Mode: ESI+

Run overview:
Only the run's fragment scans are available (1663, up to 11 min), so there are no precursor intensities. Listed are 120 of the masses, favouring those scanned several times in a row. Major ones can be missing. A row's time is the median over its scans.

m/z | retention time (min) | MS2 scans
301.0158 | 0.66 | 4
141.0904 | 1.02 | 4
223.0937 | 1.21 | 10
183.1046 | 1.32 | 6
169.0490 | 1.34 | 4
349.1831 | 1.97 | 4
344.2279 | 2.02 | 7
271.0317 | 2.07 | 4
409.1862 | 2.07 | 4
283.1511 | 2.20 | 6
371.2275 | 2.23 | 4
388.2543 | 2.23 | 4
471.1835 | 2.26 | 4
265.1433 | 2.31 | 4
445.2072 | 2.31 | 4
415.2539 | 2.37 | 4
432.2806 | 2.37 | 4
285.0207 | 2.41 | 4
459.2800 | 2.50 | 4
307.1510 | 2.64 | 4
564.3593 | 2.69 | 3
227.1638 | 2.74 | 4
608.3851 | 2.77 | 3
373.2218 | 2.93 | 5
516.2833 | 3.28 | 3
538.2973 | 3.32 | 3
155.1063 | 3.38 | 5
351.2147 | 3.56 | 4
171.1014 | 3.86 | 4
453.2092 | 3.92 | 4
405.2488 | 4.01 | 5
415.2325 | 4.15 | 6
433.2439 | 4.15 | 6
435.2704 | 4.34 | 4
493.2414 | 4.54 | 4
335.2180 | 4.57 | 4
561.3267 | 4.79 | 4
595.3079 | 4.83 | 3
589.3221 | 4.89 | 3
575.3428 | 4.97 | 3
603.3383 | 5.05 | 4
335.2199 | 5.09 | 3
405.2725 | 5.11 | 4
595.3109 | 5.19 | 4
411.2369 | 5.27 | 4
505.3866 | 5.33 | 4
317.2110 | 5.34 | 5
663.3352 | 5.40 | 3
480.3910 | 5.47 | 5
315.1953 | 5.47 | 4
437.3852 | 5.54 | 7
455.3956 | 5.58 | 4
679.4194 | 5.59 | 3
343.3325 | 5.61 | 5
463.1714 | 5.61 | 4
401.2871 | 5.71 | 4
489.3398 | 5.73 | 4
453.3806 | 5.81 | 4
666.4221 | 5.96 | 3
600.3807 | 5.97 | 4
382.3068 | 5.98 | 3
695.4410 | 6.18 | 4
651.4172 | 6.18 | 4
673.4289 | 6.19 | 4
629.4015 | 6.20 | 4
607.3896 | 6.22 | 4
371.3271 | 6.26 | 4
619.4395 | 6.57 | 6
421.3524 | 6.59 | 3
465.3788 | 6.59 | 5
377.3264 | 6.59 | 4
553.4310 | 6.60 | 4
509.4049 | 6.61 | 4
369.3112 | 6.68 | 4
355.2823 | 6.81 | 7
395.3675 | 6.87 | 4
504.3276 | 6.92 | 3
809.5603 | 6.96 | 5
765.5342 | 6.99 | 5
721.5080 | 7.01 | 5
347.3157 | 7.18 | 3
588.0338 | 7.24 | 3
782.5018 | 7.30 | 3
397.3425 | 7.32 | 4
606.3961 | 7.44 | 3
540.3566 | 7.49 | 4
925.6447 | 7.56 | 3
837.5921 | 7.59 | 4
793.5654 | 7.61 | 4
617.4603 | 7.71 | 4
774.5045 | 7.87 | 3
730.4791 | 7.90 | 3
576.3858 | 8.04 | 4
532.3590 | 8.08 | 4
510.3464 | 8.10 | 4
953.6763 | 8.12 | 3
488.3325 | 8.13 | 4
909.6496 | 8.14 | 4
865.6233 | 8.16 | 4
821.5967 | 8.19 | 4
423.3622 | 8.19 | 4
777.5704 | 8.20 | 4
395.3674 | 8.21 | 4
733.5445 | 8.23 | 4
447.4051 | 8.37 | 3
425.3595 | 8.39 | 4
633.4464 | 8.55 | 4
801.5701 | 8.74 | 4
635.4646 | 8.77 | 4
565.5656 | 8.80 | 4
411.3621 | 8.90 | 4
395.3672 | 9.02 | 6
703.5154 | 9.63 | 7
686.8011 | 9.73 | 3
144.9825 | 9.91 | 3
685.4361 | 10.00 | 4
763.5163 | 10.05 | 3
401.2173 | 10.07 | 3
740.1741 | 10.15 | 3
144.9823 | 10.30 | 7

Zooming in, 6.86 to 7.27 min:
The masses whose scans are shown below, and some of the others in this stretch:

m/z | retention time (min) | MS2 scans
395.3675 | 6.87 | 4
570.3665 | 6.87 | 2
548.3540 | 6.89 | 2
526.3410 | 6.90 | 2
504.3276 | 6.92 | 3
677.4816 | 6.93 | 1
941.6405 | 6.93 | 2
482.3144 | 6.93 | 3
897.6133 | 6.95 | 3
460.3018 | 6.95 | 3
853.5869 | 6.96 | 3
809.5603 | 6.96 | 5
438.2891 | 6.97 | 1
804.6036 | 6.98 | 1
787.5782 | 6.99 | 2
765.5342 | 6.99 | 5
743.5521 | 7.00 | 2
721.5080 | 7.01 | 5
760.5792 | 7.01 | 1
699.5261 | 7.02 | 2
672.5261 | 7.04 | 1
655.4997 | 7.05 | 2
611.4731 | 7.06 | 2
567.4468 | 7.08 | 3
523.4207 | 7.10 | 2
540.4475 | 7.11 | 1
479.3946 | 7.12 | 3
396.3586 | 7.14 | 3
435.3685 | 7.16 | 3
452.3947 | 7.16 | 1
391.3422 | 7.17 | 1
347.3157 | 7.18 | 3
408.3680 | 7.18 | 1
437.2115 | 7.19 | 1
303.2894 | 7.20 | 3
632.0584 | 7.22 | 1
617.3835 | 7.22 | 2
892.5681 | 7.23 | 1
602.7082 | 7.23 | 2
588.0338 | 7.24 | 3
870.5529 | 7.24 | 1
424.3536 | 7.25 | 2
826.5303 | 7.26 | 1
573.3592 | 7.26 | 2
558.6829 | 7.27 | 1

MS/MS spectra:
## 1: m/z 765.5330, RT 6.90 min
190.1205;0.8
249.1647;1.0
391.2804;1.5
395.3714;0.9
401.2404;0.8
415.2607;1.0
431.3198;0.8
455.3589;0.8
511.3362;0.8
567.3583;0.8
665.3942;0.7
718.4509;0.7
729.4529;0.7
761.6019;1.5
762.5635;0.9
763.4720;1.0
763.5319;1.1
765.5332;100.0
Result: Best ion formula, uncertain: C38H78NaO13+. This ion alone may not settle the call.

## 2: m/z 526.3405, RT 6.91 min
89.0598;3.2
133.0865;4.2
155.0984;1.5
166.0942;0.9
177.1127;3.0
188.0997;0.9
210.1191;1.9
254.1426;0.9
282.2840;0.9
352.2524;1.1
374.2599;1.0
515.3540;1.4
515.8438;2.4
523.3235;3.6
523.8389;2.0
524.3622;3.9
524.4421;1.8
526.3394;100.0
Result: By mass alone: 89.0598 C4H9O2+. Formula: undetermined. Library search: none.

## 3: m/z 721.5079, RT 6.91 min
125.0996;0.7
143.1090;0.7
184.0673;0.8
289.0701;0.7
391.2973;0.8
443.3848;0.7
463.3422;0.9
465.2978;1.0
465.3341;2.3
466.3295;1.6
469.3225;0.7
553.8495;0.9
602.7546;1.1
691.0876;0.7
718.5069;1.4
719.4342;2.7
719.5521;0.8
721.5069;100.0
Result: Best ion formula, uncertain: C36H74NaO12+. This ion alone may not settle the call.

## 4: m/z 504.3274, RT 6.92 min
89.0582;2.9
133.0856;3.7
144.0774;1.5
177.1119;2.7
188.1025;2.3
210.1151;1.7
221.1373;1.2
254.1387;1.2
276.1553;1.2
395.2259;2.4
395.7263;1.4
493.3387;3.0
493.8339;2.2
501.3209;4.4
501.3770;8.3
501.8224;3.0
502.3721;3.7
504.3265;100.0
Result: By mass alone: 133.0856 C6H13O3+. Formula: undetermined. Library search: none.

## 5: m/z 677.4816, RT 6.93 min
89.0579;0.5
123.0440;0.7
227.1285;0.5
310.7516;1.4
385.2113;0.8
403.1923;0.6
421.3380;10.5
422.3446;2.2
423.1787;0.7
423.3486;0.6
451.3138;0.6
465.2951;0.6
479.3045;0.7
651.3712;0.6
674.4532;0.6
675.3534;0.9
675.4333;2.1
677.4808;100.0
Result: Best ion formula, uncertain: C34H70NaO11+. This ion alone may not settle the call.

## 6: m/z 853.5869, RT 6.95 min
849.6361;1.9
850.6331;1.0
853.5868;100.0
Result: Best ion formula, uncertain: C42H86NaO15+. This ion alone may not settle the call.

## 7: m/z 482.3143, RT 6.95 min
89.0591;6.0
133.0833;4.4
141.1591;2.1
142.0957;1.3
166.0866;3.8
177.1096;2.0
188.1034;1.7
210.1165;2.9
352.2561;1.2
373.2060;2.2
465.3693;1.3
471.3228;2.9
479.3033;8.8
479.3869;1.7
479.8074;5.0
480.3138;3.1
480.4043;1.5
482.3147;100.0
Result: By mass alone: 166.0866 C9H12NO2+, 89.0591 C4H9O2+. Formula: undetermined. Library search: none.

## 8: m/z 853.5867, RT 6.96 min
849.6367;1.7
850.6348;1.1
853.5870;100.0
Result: Best ion formula, uncertain: C42H86NaO15+. This ion alone may not settle the call.

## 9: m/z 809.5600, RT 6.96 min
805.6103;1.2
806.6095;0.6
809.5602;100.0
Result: Best ion formula, uncertain: C40H82NaO14+. This ion alone may not settle the call.

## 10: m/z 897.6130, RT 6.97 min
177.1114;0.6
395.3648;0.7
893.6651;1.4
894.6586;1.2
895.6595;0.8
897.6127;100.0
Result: Best ion formula, uncertain: C44H90NaO16+. This ion alone may not settle the call.

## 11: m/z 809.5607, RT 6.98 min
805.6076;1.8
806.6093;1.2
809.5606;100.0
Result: Best ion formula, uncertain: C40H82NaO14+. This ion alone may not settle the call.

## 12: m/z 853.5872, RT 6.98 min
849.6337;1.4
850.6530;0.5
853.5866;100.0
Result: Best ion formula, uncertain: C42H86NaO15+. This ion alone may not settle the call.

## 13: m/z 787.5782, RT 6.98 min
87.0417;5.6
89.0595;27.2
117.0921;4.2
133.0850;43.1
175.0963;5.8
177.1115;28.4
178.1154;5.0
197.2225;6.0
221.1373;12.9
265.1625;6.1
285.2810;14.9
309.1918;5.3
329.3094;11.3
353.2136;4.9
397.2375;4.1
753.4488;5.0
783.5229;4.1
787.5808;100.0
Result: Best ion formula, uncertain: C40H83O14+. This ion alone may not settle the call. (p = 0.71).
Fragment ions:
m/z 787.5808 precursor
m/z 397.2375 C25H33O4+
m/z 221.1373 C10H21O5+
m/z 177.1115 C8H17O4+
m/z 175.0963 C8H15O4+
m/z 133.0850 C6H13O3+
m/z 89.0595 C4H9O2+

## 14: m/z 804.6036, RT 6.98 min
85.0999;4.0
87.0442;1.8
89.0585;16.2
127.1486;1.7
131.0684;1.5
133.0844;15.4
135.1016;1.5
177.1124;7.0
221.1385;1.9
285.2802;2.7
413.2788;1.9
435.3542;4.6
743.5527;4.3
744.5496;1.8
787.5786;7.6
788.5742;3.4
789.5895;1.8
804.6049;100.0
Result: Best ion formula, uncertain: C40H86NO14+. A better scan would help confirm this.

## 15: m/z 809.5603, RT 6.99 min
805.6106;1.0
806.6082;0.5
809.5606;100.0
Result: Best ion formula, uncertain: C40H82NaO14+. This ion alone may not settle the call.

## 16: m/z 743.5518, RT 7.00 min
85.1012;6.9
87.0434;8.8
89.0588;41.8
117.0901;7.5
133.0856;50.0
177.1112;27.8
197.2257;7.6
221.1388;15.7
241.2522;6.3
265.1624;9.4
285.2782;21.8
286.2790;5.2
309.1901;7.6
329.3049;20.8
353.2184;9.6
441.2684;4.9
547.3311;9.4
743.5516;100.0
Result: Ion C38H79O13+, likely [M+H]+ of C38H78O13; structure open. (p = 0.80). Class: Organooxygen compounds.
Fragment ions:
m/z 743.5516 precursor
m/z 547.3311 C24H51O13+
m/z 441.2684 C20H41O10+
m/z 329.3049 C20H41O3+
m/z 309.1901 C14H29O7+
m/z 285.2782 C18H37O2+
m/z 241.2522 C16H33O+
m/z 221.1388 C10H21O5+
m/z 197.2257 C14H29+
m/z 177.1112 C8H17O4+
m/z 133.0856 C6H13O3+
m/z 117.0901 C6H13O2+
m/z 89.0588 C4H9O2+
m/z 87.0434 C4H7O2+
m/z 85.1012 C6H13+
Possible structures for C38H78O13 [M+H]+ (probability):
CCCCCCCCCCCCCCOCCOCCOCCOCCOCCOCCOCCOCCOCCOCCOCCOCCO: 46%
other: 54%

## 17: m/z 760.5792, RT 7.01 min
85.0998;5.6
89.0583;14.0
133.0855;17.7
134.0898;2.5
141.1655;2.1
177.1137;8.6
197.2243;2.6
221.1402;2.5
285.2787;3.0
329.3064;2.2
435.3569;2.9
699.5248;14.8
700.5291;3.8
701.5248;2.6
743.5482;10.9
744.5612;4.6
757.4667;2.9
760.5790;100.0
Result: Elutes with scan 16, and together they fit one molecule, C38H78O13, as [M+H]+ there and [M+NH4]+ here. So this ion is probably C38H82NO13+.
Fragment ions:
m/z 760.5790 precursor
m/z 743.5482 C38H79O13+
m/z 699.5248 C36H75O12+
m/z 329.3064 C23H39N+•
m/z 285.2787 C18H37O2+
m/z 221.1402 C13H19NO2+•
m/z 177.1137 C11H15NO+•
m/z 133.0855 C6H13O3+

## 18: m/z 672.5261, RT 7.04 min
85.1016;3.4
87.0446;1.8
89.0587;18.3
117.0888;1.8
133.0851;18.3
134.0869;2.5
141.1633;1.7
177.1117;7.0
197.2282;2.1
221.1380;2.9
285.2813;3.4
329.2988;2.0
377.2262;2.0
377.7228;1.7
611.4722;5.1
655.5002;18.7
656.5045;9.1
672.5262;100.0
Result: Best ion formula, uncertain: C34H74NO11+. A better scan would help confirm this. (p = 0.79).
Fragment ions:
m/z 672.5262 precursor
m/z 655.5002 C34H71O11+
m/z 611.4722 C32H67O10+
m/z 221.1380 C10H21O5+
m/z 177.1117 C8H17O4+
m/z 141.1633 C10H21+
m/z 133.0851 C6H13O3+
m/z 89.0587 C4H9O2+
m/z 87.0446 C4H7O2+
m/z 85.1016 C6H13+
Possible structures for C34H70O11 [M+NH4]+ (probability):
CCCCCCCCCCCCCCOCCOCCOCCOCCOCCOCCOCCOCCOCCOCCO: 15%
other: 85%

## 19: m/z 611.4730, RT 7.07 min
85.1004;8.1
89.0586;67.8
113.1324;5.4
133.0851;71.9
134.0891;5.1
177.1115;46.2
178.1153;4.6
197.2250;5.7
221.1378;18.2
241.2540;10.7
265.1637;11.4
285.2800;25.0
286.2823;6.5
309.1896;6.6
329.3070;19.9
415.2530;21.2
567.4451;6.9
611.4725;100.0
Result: [M+H]+ of C32H66O10; probably CCCCCCCCCCCCCCOCCOCCOCCOCCOCCOCCOCCOCCOCCO or a near isomer. (p = 0.72).
Fragment ions:
m/z 611.4725 precursor
m/z 567.4451 C30H63O9+
m/z 415.2530 C18H39O10+
m/z 309.1896 C14H29O7+
m/z 265.1637 C12H25O6+
m/z 221.1378 C10H21O5+
m/z 177.1115 C8H17O4+
m/z 133.0851 C6H13O3+
m/z 113.1324 C8H17+
m/z 89.0586 C4H9O2+
m/z 85.1004 C6H13+

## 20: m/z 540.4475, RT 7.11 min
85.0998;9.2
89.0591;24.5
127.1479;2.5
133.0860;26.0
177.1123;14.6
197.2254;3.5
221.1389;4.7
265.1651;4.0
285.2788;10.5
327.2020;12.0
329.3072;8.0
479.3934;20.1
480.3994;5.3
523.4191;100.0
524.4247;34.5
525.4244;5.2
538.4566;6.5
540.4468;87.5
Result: Ion C28H62NO8+, likely [M+NH4]+ of C28H58O8; structure open. (p = 0.89). Class: Organooxygen compounds.
Fragment ions:
m/z 540.4468 precursor
m/z 523.4191 C28H59O8+
m/z 479.3934 C26H55O7+
m/z 327.2020 C14H31O8+
m/z 285.2788 C18H37O2+
Possible structures for C28H58O8 [M+NH4]+ (probability):
CCCCCCCCCCCCCCOCCOCCOCCOCCOCCOCCOCCO: 52%
other: 48%

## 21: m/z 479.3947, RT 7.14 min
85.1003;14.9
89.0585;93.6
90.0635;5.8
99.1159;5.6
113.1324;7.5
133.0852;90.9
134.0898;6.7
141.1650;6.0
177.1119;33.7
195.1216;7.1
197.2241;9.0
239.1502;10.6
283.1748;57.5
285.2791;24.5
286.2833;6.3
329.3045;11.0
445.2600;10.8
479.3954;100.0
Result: Ion C26H55O7+, likely [M+H]+ of C26H54O7; structure open. (p = 0.99).
Fragment ions:
m/z 479.3954 precursor
m/z 329.3045 C20H41O3+
m/z 285.2791 C18H37O2+
m/z 283.1748 C12H27O7+
m/z 195.1216 C8H19O5+
m/z 113.1324 C8H17+
m/z 99.1159 C7H15+
m/z 85.1003 C6H13+
Possible structures for C26H54O7 [M+H]+ (probability):
3,6,9,12,15,18-Hexaoxadotriacontan-1-ol, CCCCCCCCCCCCCCOCCOCCOCCOCCOCCOCCO: 47%
other: 53%

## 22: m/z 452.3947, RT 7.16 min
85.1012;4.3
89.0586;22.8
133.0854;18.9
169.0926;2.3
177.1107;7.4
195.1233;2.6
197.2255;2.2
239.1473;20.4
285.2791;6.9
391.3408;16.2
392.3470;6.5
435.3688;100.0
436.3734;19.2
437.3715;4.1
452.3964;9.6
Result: Tentatively CCCCCCCCCCCCCCOCCOCCOCCOCCOCCO or a related isomer (C24H50O6, [M+NH4]+). (p = 0.65). Class: Organooxygen compounds.
Fragment ions:
m/z 452.3964 precursor
m/z 435.3688 C24H51O6+
m/z 391.3408 C22H47O5+
m/z 85.1012 C6H13+

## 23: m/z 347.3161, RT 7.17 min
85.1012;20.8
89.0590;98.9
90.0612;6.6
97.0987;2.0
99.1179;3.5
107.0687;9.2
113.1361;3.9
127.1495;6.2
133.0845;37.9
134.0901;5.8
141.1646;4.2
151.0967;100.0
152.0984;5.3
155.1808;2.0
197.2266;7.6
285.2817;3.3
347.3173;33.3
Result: Ion C20H43O4+, likely [M+H]+ of C20H42O4; structure open. A better scan would help confirm this. (p = 0.88).
Fragment ions:
m/z 347.3173 precursor
m/z 197.2266 C14H29+
m/z 151.0967 C6H15O4+
m/z 85.1012 C6H13+
Possible structures for C20H42O4 [M+H]+ (probability):
2-[2-(2-tetradecoxyethoxy)ethoxy]ethanol, CCCCCCCCCCCCCCOCCOCCOCCO: 35%
2-[2-(2-tetradecan-5-yloxyethoxy)ethoxy]ethanol, CCCCCCCCCC(CCCC)OCCOCCOCCO: 3%
other: 62%

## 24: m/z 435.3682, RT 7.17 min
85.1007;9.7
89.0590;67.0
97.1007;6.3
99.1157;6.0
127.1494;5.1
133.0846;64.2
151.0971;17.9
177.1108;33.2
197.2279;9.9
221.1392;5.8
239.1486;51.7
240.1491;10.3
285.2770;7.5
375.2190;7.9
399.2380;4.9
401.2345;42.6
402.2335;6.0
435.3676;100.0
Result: Appears at about the same time as scan 22, and the two masses fit one molecule, C24H50O6, as [M+NH4]+ there and [M+H]+ here. So this ion is probably C24H51O6+.
Fragment ions:
m/z 435.3676 precursor
m/z 285.2770 C18H37O2+
m/z 239.1486 C10H23O6+
m/z 151.0971 C6H15O4+
m/z 99.1157 C7H15+
m/z 97.1007 C7H13+
m/z 85.1007 C6H13+
Possible structures for C24H50O6 [M+H]+ (probability):
CCCCCCCCCCCCCCOCCOCCOCCOCCOCCO: 27%
CCCCCCCCOCCOCCOCCOCCOCCOCCCCCC: 15%
CCCCCCCCCCOCCOCCOCCOCCOCCOCCCC: 7%
CCCCCCCOCCOCCOCCOCCOCCOCCCCCCC: 4%
other: 47%

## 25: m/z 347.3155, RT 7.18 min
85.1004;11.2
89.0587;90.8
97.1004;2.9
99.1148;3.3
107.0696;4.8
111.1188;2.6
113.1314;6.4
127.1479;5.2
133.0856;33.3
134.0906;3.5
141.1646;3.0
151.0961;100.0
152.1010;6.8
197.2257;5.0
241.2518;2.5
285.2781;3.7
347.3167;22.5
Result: [M+H]+ of C20H42O4; probably 2-[2-(2-tetradecoxyethoxy)ethoxy]ethanol, CCCCCCCCCCCCCCOCCOCCOCCO or a near isomer. (p = 0.73). Class: Organooxygen compounds.
Fragment ions:
m/z 347.3167 precursor
m/z 197.2257 C14H29+
m/z 151.0961 C6H15O4+
m/z 127.1479 C9H19+
m/z 113.1314 C8H17+
m/z 107.0696 C4H11O3+
m/z 85.1004 C6H13+

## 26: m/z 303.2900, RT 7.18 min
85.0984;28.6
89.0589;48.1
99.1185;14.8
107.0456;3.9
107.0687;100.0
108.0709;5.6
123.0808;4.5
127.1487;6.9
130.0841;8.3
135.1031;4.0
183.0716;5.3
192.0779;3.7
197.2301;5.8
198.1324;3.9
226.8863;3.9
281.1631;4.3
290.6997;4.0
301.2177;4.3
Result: Best ion formula, uncertain: C18H39O3+. A better scan would help confirm this. Some main peaks are unassigned, so the spectrum may be mixed.

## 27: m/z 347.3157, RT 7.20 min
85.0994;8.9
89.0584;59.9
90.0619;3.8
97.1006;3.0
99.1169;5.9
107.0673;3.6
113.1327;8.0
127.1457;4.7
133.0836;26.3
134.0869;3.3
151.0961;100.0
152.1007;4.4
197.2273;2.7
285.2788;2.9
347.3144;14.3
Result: Ion C20H43O4+, likely [M+H]+ of C20H42O4; structure open. A better scan would help confirm this. (p = 0.78).
Fragment ions:
m/z 347.3144 precursor
m/z 151.0961 C6H15O4+
m/z 113.1327 C8H17+
m/z 99.1169 C7H15+
Possible structures for C20H42O4 [M+H]+ (probability):
2-[2-(2-tetradecoxyethoxy)ethoxy]ethanol, CCCCCCCCCCCCCCOCCOCCOCCO: 35%
1-[2-[2-(2-hexoxyethoxy)ethoxy]ethoxy]octane, CCCCCCCCOCCOCCOCCOCCCCCC: 3%
other: 62%

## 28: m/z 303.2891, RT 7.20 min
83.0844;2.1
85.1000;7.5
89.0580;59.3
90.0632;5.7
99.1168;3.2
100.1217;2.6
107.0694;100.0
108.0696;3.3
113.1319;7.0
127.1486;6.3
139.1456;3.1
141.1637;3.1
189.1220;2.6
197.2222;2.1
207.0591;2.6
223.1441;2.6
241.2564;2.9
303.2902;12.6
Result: Best ion formula, uncertain: C18H39O3+. A better scan would help confirm this. (p = 0.77).
Fragment ions:
m/z 303.2902 precursor
m/z 127.1486 C9H19+
m/z 113.1319 C8H17+
m/z 107.0694 C4H11O3+
m/z 85.1000 C6H13+
Possible structures for C18H38O3 [M+H]+ (probability):
2-(2-tetradecoxyethoxy)ethanol, CCCCCCCCCCCCCCOCCOCCO: 10%
2-methoxy-3-tetradecoxypropan-1-ol, CCCCCCCCCCCCCCOCC(CO)OC: 6%
2-(2-tetradecan-4-yloxyethoxy)ethanol, CCCCCCCCCCC(CCC)OCCOCCO: 5%
2-(2-tetradecan-7-yloxyethoxy)ethanol, CCCCCCCC(CCCCCC)OCCOCCO: 3%
2-[2-(8-ethyldodecan-6-yloxy)ethoxy]ethanol, CCCCCC(CC(CC)CCCC)OCCOCCO: 3%
other: 73%

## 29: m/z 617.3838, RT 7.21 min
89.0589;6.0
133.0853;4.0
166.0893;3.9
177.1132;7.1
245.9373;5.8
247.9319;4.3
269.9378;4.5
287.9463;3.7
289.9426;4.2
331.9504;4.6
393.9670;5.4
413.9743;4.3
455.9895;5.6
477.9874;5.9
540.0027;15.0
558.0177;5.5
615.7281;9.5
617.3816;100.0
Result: By mass alone: 89.0589 C4H9O2+. Formula: undetermined. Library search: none.

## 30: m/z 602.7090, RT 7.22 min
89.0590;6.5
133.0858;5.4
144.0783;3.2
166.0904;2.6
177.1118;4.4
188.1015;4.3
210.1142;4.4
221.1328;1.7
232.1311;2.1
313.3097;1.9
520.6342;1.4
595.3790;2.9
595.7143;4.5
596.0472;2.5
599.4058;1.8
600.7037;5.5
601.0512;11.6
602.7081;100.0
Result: By mass alone: 133.0858 C6H13O3+, 89.0590 C4H9O2+. Formula: undetermined. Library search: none.

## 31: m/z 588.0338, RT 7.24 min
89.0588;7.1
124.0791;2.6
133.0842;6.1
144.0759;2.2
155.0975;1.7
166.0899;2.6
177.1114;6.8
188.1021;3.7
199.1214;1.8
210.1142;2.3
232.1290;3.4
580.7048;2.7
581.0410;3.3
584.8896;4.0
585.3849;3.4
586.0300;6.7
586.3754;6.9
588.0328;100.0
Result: By mass alone: 144.0759 C5H10N3O2+, 89.0588 C4H9O2+. Formula: undetermined. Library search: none.

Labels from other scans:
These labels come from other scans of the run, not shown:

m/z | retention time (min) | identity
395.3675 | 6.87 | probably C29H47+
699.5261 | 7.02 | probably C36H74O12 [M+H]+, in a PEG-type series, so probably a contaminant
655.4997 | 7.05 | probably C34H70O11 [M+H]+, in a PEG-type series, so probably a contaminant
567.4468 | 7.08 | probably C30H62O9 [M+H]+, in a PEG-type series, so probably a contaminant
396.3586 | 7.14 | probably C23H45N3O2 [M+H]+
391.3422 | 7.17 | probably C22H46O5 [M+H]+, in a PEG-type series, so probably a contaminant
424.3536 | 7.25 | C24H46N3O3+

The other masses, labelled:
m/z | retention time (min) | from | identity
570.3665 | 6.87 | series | probably a PEG-type polymer or detergent, one of a series 44.026 Da apart in neutral mass
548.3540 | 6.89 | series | probably a PEG-type polymer or detergent, one of a series 44.026 Da apart in neutral mass
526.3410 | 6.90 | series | probably a PEG-type polymer or detergent, one of a series 44.026 Da apart in neutral mass
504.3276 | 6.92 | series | probably a PEG-type polymer or detergent, one of a series 44.026 Da apart in neutral mass
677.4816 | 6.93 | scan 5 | tentatively C34H70NaO11+
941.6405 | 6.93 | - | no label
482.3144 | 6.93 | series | probably a PEG-type polymer or detergent, one of a series 44.026 Da apart in neutral mass
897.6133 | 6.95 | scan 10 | tentatively C44H90NaO16+
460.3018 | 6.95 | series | probably a PEG-type polymer or detergent, one of a series 44.026 Da apart in neutral mass
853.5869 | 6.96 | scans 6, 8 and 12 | tentatively C42H86NaO15+
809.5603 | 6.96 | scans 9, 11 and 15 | tentatively C40H82NaO14+
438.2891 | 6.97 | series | probably a PEG-type polymer or detergent, one of a series 44.026 Da apart in neutral mass
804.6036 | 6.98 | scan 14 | tentatively C40H86NO14+
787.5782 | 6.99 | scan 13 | tentatively C40H83O14+, in a PEG-type series, so probably a contaminant
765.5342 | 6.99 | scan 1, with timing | probably [M+Na]+ of the molecule that gives 743.5521 (C38H78O13), in a PEG-type series, so probably a contaminant
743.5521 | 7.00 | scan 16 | probably C38H78O13 [M+H]+, in a PEG-type series, so probably a contaminant
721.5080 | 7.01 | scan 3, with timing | probably [M+Na]+ of the molecule that gives 699.5261 (C36H74O12), in a PEG-type series, so probably a contaminant
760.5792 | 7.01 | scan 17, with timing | probably [M+NH4]+ of the molecule that gives 743.5521 (C38H78O13), in a PEG-type series, so probably a contaminant
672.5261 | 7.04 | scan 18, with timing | probably [M+NH4]+ of the molecule that gives 655.4997 (C34H70O11), in a PEG-type series, so probably a contaminant
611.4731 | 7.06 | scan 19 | likely CCCCCCCCCCCCCCOCCOCCOCCOCCOCCOCCOCCOCCOCCO or an isomer, C32H66O10 [M+H]+, usually a lab contaminant
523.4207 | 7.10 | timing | probably [M+H]+ of the molecule that gives 540.4475 (C28H58O8)
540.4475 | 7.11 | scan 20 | probably C28H58O8 [M+NH4]+
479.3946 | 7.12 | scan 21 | probably C26H54O7 [M+H]+, in a PEG-type series, so probably a contaminant
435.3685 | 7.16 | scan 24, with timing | probably [M+H]+ of the molecule that gives 452.3947 (tentatively CCCCCCCCCCCCCCOCCOCCOCCOCCOCCO or an isomer), usually a lab contaminant
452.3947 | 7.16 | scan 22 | tentatively CCCCCCCCCCCCCCOCCOCCOCCOCCOCCO or an isomer, C24H50O6 [M+NH4]+, usually a lab contaminant
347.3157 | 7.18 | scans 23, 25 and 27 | likely 2-[2-(2-tetradecoxyethoxy)ethoxy]ethanol or an isomer, C20H42O4 [M+H]+, usually a lab contaminant
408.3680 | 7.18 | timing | probably [M+NH4]+ of the molecule that gives 391.3422 (C22H46O5), in a PEG-type series, so probably a contaminant
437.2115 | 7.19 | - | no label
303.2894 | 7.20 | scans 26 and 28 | tentatively C18H39O3+ (the spectrum may be mixed), in a PEG-type series, so probably a contaminant
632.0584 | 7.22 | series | probably a PEG-type polymer or detergent, one of a series 44.026 Da apart in neutral mass
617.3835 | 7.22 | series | probably a PEG-type polymer or detergent, one of a series 44.026 Da apart in neutral mass
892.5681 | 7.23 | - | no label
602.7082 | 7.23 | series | probably a PEG-type polymer or detergent, one of a series 44.026 Da apart in neutral mass
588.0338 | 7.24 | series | probably a PEG-type polymer or detergent, one of a series 44.026 Da apart in neutral mass
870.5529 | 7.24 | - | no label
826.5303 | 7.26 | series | probably a PEG-type polymer or detergent, one of a series 44.026 Da apart in neutral mass
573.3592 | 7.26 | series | probably a PEG-type polymer or detergent, one of a series 44.026 Da apart in neutral mass
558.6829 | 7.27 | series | probably a PEG-type polymer or detergent, one of a series 44.026 Da apart in neutral mass

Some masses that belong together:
- At 7.00 min, 3 masses probably come from one molecule, C38H78O13, in a PEG-type series, so probably a contaminant: 743.5521 [M+H]+, 765.5342 [M+Na]+ and 760.5792 [M+NH4]+.
- At 7.02 min, 2 masses probably come from one molecule, C36H74O12, in a PEG-type series, so probably a contaminant: 699.5261 [M+H]+ and 721.5080 [M+Na]+.
- At 7.05 min, 2 masses probably come from one molecule, C34H70O11, in a PEG-type series, so probably a contaminant: 655.4997 [M+H]+ and 672.5261 [M+NH4]+.
- At 7.11 min, 2 masses probably come from one molecule, C28H58O8: 540.4475 [M+NH4]+ and 523.4207 [M+H]+.
- At 7.16 min, 2 masses probably come from one molecule, tentatively CCCCCCCCCCCCCCOCCOCCOCCOCCOCCO or an isomer (C24H50O6), usually a lab contaminant: 452.3947 [M+NH4]+ and 435.3685 [M+H]+.
- At 7.17 min, 2 masses probably come from one molecule, C22H46O5, in a PEG-type series, so probably a contaminant: 391.3422 [M+H]+ and 408.3680 [M+NH4]+.